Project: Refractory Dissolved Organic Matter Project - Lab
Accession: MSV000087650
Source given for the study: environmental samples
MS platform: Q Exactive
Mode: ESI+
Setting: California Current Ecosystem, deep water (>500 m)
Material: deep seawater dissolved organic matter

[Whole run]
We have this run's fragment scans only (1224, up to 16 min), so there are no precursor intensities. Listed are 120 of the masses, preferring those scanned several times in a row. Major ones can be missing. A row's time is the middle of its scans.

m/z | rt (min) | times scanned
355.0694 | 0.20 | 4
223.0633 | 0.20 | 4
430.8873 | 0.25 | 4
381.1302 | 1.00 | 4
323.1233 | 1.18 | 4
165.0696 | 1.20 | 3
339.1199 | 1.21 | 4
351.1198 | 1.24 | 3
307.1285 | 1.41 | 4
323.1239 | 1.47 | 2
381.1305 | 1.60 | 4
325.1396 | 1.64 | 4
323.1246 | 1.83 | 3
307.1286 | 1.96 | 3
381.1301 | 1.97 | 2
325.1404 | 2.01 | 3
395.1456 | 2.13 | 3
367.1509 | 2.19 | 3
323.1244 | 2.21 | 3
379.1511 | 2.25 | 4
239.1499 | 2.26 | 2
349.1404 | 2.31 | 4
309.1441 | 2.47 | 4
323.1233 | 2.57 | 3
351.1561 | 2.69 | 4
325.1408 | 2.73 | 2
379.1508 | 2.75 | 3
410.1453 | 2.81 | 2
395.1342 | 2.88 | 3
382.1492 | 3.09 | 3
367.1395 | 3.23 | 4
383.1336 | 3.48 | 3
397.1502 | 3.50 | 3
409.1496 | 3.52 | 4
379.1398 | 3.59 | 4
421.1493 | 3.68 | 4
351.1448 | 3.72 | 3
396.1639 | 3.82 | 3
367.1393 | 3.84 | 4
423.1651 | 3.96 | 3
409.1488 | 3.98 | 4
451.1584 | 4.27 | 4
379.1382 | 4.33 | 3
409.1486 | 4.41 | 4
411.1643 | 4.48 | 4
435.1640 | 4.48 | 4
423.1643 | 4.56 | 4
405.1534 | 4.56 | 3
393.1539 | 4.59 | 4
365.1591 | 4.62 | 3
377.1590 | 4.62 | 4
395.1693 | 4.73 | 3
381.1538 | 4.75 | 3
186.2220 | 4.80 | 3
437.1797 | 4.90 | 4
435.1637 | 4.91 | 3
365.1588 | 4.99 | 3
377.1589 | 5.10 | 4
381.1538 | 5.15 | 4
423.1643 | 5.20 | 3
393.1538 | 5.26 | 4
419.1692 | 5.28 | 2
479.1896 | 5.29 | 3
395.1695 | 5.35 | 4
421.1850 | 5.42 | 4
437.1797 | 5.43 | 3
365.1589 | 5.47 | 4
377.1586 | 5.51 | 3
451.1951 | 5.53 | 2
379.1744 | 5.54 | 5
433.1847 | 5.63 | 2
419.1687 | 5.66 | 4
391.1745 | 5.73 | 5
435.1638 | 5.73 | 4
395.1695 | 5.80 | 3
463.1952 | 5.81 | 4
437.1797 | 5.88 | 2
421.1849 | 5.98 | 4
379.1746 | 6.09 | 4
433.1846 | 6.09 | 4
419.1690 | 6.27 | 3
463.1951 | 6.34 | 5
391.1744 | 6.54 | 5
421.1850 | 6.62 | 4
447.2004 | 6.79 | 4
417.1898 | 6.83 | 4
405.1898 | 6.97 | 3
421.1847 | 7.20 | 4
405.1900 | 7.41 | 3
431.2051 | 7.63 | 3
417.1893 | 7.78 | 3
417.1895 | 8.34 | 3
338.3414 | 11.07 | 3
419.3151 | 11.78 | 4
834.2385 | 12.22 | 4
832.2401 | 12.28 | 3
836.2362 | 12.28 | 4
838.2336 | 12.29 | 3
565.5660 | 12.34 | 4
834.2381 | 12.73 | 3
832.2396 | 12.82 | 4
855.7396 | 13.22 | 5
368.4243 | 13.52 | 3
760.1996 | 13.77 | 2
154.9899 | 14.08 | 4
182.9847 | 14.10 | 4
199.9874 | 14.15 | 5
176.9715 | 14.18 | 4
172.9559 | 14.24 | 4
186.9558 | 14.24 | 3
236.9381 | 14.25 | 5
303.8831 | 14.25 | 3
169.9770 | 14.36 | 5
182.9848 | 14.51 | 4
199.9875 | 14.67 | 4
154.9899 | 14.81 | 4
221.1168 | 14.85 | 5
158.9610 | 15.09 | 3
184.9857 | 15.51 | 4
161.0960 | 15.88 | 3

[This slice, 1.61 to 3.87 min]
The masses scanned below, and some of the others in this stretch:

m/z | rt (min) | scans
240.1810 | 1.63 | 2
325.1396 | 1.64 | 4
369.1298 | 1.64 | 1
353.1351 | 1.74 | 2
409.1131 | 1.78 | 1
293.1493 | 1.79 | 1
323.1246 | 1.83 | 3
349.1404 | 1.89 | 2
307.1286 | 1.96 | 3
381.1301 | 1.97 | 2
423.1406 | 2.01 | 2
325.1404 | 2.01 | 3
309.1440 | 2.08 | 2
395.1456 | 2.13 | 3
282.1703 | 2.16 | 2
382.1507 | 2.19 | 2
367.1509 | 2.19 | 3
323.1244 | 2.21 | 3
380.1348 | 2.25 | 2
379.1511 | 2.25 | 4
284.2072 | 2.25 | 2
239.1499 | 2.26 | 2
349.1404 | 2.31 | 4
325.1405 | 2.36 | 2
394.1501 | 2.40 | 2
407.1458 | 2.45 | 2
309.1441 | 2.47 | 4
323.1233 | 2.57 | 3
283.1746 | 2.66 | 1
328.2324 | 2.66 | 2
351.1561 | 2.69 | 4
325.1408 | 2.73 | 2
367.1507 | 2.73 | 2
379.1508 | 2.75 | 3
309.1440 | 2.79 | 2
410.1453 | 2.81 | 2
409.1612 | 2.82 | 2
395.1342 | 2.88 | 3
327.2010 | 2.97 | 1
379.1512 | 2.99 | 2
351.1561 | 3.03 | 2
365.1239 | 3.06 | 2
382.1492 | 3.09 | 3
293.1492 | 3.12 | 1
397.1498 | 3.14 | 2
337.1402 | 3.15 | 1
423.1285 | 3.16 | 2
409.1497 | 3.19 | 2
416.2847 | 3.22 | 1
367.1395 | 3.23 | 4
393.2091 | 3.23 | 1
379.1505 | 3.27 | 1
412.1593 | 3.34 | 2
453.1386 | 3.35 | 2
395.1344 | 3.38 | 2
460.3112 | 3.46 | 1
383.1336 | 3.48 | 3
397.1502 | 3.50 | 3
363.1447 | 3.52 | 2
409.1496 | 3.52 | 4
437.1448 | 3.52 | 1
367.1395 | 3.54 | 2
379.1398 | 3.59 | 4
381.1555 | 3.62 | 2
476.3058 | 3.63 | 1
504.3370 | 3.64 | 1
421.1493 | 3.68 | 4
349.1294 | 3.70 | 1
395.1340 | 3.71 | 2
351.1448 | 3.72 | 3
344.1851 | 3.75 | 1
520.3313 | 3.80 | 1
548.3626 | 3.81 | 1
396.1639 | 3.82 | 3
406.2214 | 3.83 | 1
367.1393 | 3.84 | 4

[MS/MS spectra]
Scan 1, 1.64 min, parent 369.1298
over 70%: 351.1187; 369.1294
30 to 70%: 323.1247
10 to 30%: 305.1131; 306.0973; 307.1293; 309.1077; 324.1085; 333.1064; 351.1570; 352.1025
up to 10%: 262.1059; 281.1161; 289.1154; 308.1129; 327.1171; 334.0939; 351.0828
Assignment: Neutral losses: NH3 to 352.1025, H2O to 351.1187, CH2O2 to 323.1247, CH2O2 + H2O to 305.1131. No formula scored well. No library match.

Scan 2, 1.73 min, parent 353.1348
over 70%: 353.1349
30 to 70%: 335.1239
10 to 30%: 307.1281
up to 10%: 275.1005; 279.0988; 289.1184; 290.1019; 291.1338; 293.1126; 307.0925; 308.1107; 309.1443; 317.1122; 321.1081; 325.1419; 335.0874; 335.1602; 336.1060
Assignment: Neutral losses: H2O to 335.1239, 2 H2O to 317.1122, CH2O2 to 307.1281, CH2O2 + H2O to 289.1184. No formula scored well. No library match.

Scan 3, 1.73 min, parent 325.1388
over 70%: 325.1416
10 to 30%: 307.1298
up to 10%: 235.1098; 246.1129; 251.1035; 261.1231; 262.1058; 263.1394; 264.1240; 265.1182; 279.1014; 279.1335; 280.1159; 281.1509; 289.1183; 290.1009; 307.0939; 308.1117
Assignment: Neutral losses: NH3 to 308.1117, H2O + NH3 to 290.1009, CH3NO to 280.1159, CH2O2 to 279.1335. No formula scored well. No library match.

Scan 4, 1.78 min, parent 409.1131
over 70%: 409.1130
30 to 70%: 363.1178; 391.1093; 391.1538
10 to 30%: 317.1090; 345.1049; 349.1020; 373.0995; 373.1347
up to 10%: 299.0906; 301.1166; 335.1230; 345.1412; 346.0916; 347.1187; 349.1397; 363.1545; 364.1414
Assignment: Neutral losses: HCl to 373.1347. No formula scored well. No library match.

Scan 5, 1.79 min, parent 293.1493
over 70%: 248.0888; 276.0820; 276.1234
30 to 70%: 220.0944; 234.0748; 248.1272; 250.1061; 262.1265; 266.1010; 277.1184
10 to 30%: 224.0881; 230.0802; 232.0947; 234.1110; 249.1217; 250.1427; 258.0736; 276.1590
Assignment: Best ion formula, uncertain: C15H21N2O4+. A better scan would help confirm this. Some main peaks are unassigned, so the spectrum may be mixed.

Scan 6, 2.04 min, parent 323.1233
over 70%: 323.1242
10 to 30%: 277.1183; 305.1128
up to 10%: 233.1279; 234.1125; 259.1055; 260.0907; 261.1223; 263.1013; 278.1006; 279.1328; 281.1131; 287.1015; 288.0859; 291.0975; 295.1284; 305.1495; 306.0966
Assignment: The ion is C15H19N2O6+.
Assigned peaks:
323.1242: C15H19N2O6+ (precursor)
306.0966: C15H16NO6+
305.1128: C15H17N2O5+
295.1284: C14H19N2O5+
288.0859: C15H14NO5+
287.1015: C15H15N2O4+
279.1328: C14H19N2O4+
278.1006: C14H16NO5+
263.1013: C13H15N2O4+
261.1223: C14H17N2O3+
260.0907: C14H14NO4+
234.1125: C13H16NO3+
233.1279: C13H17N2O2+

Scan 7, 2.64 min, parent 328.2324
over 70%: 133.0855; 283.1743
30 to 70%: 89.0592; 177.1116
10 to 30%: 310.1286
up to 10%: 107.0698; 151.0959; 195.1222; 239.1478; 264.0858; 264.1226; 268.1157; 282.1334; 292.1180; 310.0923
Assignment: C14H34NO7+; most likely C14H30O7 as [M+NH4]+. No structure assigned. Class: Organooxygen compounds.
Assigned peaks:
283.1743: C12H27O7+
239.1478: C10H23O6+
195.1222: C8H19O5+
177.1116: C8H17O4+
151.0959: C6H15O4+
133.0855: C6H13O3+
107.0698: C4H11O3+
89.0592: C4H9O2+

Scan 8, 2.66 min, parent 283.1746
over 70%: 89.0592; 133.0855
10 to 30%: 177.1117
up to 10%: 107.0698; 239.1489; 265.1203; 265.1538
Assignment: Neutral formula C12H26O7 ([M+H]+); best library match Hexaethylene glycol, SMILES C(COCCOCCOCCO)OCCOCCO. Class: Organic oxygen compounds / Organooxygen compounds.
Assigned peaks:
239.1489: C10H23O6+
177.1117: C8H17O4+ (piece *CCOCCOCCOCCO)
133.0855: C6H13O3+ (piece *CCOCCOCCO)
89.0592: C4H9O2+ (piece *CCOCCO)

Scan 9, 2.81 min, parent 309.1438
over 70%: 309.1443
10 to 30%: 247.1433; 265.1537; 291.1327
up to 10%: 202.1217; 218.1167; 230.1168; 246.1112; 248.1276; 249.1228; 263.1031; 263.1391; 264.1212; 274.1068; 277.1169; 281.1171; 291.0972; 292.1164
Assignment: The ion is C15H21N2O5+.
Assigned peaks:
309.1443: C15H21N2O5+ (precursor)
292.1164: C15H18NO5+
291.1327: C15H19N2O4+
277.1169: C14H17N2O4+
274.1068: C15H16NO4+
265.1537: C14H21N2O3+
264.1212: C14H18NO4+
249.1228: C13H17N2O3+
248.1276: C14H18NO3+
247.1433: C14H19N2O2+
246.1112: C14H16NO3+
230.1168: C14H16NO2+
218.1167: C13H16NO2+
202.1217: C13H16NO+

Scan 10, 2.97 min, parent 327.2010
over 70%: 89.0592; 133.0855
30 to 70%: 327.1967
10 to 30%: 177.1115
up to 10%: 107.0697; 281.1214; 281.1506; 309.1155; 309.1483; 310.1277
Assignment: [M+H]+ of C14H30O8, probably heptaethylene glycol, OCCOCCOCCOCCOCCOCCOCCO.
Assigned peaks:
327.1967: C14H31O8+ (precursor)
177.1115: C8H17O4+ (piece *CCOCCOCCOCCO)
133.0855: C6H13O3+ (piece *CCOCCOCCO)
107.0697: C4H11O3+ (piece *OCCOCCO)
89.0592: C4H9O2+ (piece *CCOCCO)
Structure candidates for C14H30O8 [M+H]+, most likely first:
heptaethylene glycol, OCCOCCOCCOCCOCCOCCOCCO 84%
something else 16%

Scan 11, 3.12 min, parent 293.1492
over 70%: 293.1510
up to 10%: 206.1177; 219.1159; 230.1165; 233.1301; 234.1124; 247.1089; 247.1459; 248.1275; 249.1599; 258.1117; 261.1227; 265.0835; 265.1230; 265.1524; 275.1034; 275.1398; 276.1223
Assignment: Neutral losses: NH3 to 276.1223, CH4O to 261.1227, CO2 to 249.1599, CH3NO to 248.1275. No formula scored well. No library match.

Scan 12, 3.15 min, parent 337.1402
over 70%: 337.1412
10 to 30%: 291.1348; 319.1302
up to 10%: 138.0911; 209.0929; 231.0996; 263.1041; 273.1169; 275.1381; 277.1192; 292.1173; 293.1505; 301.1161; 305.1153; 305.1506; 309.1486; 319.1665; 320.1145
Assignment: Neutral losses: CH3NO to 292.1173, CH2O2 to 291.1348, C2H4O2 to 277.1192. Small ions: 138.0911 C8H12NO+. No formula scored well. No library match.

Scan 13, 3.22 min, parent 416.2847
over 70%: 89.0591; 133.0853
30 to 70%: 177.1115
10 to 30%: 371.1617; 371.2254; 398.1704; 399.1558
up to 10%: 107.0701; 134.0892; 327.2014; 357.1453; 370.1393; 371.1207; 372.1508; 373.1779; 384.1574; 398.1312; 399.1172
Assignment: Best ion formula, uncertain: C18H42NO9+.
Assigned peaks:
371.2254: C16H35O9+
177.1115: C8H17O4+
133.0853: C6H13O3+
107.0701: C4H11O3+
89.0591: C4H9O2+

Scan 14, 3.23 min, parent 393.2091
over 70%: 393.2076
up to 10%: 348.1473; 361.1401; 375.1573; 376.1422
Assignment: Best ion formula, uncertain: C16H34NaO9+. This ion alone may not settle the call.

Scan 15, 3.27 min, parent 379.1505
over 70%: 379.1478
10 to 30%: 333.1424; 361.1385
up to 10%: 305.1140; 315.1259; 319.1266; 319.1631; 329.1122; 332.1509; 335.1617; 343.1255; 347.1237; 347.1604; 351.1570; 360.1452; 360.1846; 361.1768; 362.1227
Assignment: Neutral losses: NH3 to 362.1227, H2O to 361.1385, CH4O to 347.1237. No formula scored well. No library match.

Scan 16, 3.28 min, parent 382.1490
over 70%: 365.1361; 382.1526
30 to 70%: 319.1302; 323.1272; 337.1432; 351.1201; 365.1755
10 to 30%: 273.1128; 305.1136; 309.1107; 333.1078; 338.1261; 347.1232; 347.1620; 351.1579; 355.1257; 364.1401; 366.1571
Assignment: No formula scored well. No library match.

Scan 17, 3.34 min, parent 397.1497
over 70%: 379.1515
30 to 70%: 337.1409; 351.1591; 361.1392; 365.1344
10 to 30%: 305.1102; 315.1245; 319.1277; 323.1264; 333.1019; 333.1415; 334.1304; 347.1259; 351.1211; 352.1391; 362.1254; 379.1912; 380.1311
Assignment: Likely metal adduct ion.

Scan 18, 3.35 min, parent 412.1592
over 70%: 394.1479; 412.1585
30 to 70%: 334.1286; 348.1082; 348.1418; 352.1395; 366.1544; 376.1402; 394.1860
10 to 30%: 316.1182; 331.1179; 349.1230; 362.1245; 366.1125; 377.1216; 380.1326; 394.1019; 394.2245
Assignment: Best ion formula, uncertain: C19H26NO9+. A better scan would help confirm this.

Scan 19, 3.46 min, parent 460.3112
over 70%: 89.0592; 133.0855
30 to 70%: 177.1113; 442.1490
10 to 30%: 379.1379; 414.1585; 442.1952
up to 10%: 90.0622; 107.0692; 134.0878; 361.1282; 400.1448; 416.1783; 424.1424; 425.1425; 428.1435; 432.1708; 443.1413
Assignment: C20H46NO10+; most likely C20H42O10 as [M+NH4]+. No structure assigned. Class: Organooxygen compounds.
Assigned peaks:
177.1113: C8H17O4+
133.0855: C6H13O3+
107.0692: C4H11O3+
89.0592: C4H9O2+
Structure candidates for C20H42O10 [M+NH4]+, most likely first:
PEG-10EO, CCOCCOCCOCCOCCOCCOCCOCCOCCOCCO 19%
OCCOCCOCCOCCOCCCCOCCOCCOCCOCCO 5%
OCCOCCOCCOCCCCOCCOCCOCCOCCOCCO (in silico) 4%
something else 72%

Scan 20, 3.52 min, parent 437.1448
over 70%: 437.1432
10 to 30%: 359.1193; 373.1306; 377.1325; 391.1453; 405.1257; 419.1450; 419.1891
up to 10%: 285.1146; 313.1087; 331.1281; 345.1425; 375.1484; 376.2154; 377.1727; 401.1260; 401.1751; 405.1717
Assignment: Best ion formula, uncertain: C21H25O10+. A better scan would help confirm this.

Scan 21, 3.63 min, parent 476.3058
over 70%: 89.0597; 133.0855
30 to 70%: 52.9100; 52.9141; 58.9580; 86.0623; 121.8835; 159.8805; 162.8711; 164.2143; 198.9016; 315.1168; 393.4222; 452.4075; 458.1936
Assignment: [M+NH4]+ of C20H42O11, probably decaethylene glycol, OCCOCCOCCOCCOCCOCCOCCOCCOCCOCCO.

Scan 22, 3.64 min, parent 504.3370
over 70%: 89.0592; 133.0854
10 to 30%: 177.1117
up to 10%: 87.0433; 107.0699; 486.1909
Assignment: Tentatively CCOCCOCCOCCOCCOCCOCCOCCOCCOCCOCCO (C22H46O11, [M+NH4]+). Class: Organooxygen compounds.
Assigned peaks:
177.1117: C8H17O4+
133.0854: C6H13O3+
107.0699: C4H11O3+
89.0592: C4H9O2+
87.0433: C4H7O2+
Structure candidates for C22H46O11 [M+NH4]+, most likely first:
CCOCCOCCOCCOCCOCCOCCOCCOCCOCCOCCO 62%
OCCOCCOCCOCCOCCCCOCCOCCOCCOCCOCCO 3%
something else 35%

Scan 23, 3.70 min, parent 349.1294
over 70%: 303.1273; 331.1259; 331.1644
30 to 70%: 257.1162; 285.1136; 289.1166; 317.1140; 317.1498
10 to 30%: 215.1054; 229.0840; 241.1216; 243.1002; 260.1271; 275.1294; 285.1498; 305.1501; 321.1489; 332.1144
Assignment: Neutral losses: CH2O2 + H2O to 285.1136, C2H2O3 to 275.1294. No formula scored well. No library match.

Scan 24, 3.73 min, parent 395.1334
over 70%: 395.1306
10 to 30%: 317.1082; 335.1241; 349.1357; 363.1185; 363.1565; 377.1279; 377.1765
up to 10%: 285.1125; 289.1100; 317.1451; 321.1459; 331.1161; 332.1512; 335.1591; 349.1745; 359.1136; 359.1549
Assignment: Best ion formula, uncertain: C19H23O9+. A better scan would help confirm this.

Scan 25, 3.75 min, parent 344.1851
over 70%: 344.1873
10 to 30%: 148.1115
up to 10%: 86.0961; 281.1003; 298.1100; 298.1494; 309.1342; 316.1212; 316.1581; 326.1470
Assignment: Ranked ion formulas (unconfirmed): C20H26NO4+ 0.63. Under C20H26NO4+: assigned product ions: 148.1115 C10H14N+, 86.0961 C5H12N+. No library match.

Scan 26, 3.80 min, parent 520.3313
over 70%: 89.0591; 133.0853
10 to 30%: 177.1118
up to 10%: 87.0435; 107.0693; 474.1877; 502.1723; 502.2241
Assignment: Formula C22H46O12, ion [M+NH4]+. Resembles undecaethylene glycol (OCCOCCOCCOCCOCCOCCOCCOCCOCCOCCOCCO) but not peak for peak; possibly an isomer. Class: Organic oxygen compounds / Organooxygen compounds.
Assigned peaks:
177.1118: C8H17O4+
133.0853: C6H13O3+
89.0591: C4H9O2+
87.0435: C4H7O2+

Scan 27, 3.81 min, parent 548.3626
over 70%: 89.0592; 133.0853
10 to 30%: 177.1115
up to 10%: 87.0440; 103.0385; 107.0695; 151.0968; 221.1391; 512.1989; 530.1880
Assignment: C24H54NO12+; most likely C24H50O12 as [M+NH4]+. No structure assigned. Class: Organooxygen compounds.
Assigned peaks:
177.1115: C8H17O4+
151.0968: C6H15O4+
133.0853: C6H13O3+
107.0695: C4H11O3+
103.0385: C4H7O3+
89.0592: C4H9O2+
87.0440: C4H7O2+
Structure candidates for C24H50O12 [M+NH4]+, most likely first:
CCOCCOCCOCCOCCOCCOCCOCCOCCOCCOCCOCCO (in silico) 13%
something else 87%

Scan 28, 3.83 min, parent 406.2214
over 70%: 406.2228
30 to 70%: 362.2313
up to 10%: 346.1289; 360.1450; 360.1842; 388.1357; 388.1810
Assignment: Reads as calcium adduct ion (CaC16H36N3O6+).

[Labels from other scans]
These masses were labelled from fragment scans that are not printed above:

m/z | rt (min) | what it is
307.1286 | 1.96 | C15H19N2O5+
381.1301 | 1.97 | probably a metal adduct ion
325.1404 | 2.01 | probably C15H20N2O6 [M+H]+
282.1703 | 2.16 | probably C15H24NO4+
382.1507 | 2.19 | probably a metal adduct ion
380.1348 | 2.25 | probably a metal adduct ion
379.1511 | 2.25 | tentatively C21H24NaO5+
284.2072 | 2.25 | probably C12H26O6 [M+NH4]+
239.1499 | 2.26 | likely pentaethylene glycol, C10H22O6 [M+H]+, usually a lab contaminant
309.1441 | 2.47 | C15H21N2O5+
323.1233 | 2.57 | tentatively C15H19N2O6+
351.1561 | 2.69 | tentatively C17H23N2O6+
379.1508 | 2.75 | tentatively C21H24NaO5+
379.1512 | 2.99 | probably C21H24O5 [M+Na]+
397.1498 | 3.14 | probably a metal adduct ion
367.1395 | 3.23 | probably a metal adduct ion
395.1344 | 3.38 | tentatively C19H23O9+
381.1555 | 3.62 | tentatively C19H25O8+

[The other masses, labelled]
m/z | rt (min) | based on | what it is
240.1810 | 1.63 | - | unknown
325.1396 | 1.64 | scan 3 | unknown
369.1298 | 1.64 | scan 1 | unknown
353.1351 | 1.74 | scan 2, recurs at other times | unknown (perhaps background, or a peak's tail)
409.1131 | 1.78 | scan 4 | unknown
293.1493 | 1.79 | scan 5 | tentatively C15H21N2O4+ (the spectrum may be mixed)
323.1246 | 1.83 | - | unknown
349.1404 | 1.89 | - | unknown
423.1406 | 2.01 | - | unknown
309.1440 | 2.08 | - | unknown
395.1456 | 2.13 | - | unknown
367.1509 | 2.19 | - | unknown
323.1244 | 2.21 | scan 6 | C15H19N2O6+
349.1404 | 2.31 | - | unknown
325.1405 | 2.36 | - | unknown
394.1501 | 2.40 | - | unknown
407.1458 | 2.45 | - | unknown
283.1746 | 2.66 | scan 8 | putatively Hexaethylene glycol, C12H26O7 [M+H]+, usually a lab contaminant
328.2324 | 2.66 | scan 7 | probably C14H30O7 [M+NH4]+
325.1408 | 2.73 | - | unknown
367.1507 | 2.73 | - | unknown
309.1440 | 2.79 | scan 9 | C15H21N2O5+
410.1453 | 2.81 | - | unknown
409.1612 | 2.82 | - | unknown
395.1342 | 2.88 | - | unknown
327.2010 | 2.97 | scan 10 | likely heptaethylene glycol, C14H30O8 [M+H]+, usually a lab contaminant
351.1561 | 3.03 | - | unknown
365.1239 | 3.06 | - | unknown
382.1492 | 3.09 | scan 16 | unknown
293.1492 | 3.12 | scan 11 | unknown
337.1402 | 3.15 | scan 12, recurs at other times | unknown (perhaps background, or a peak's tail)
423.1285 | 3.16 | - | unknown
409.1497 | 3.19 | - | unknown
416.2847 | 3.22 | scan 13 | tentatively C18H42NO9+
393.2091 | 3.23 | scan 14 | tentatively C16H34NaO9+
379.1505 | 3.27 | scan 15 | unknown
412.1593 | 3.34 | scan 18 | tentatively C19H26NO9+
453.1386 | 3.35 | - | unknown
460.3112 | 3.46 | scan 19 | probably C20H42O10 [M+NH4]+
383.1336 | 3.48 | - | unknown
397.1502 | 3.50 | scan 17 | probably a metal adduct ion
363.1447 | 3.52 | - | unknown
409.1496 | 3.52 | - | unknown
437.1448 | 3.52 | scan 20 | tentatively C21H25O10+
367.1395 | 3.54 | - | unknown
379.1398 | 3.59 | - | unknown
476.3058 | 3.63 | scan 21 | likely decaethylene glycol, C20H42O11 [M+NH4]+, usually a lab contaminant
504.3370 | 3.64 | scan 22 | tentatively CCOCCOCCOCCOCCOCCOCCOCCOCCOCCOCCO, C22H46O11 [M+NH4]+, usually a lab contaminant
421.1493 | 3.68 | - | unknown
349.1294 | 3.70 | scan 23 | unknown
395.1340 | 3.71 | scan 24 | tentatively C19H23O9+
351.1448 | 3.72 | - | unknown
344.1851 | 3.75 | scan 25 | unknown
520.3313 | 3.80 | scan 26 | tentatively undecaethylene glycol or an isomer, C22H46O12 [M+NH4]+, usually a lab contaminant
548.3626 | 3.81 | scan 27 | probably C24H50O12 [M+NH4]+
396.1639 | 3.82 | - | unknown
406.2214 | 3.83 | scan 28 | probably a calcium adduct ion
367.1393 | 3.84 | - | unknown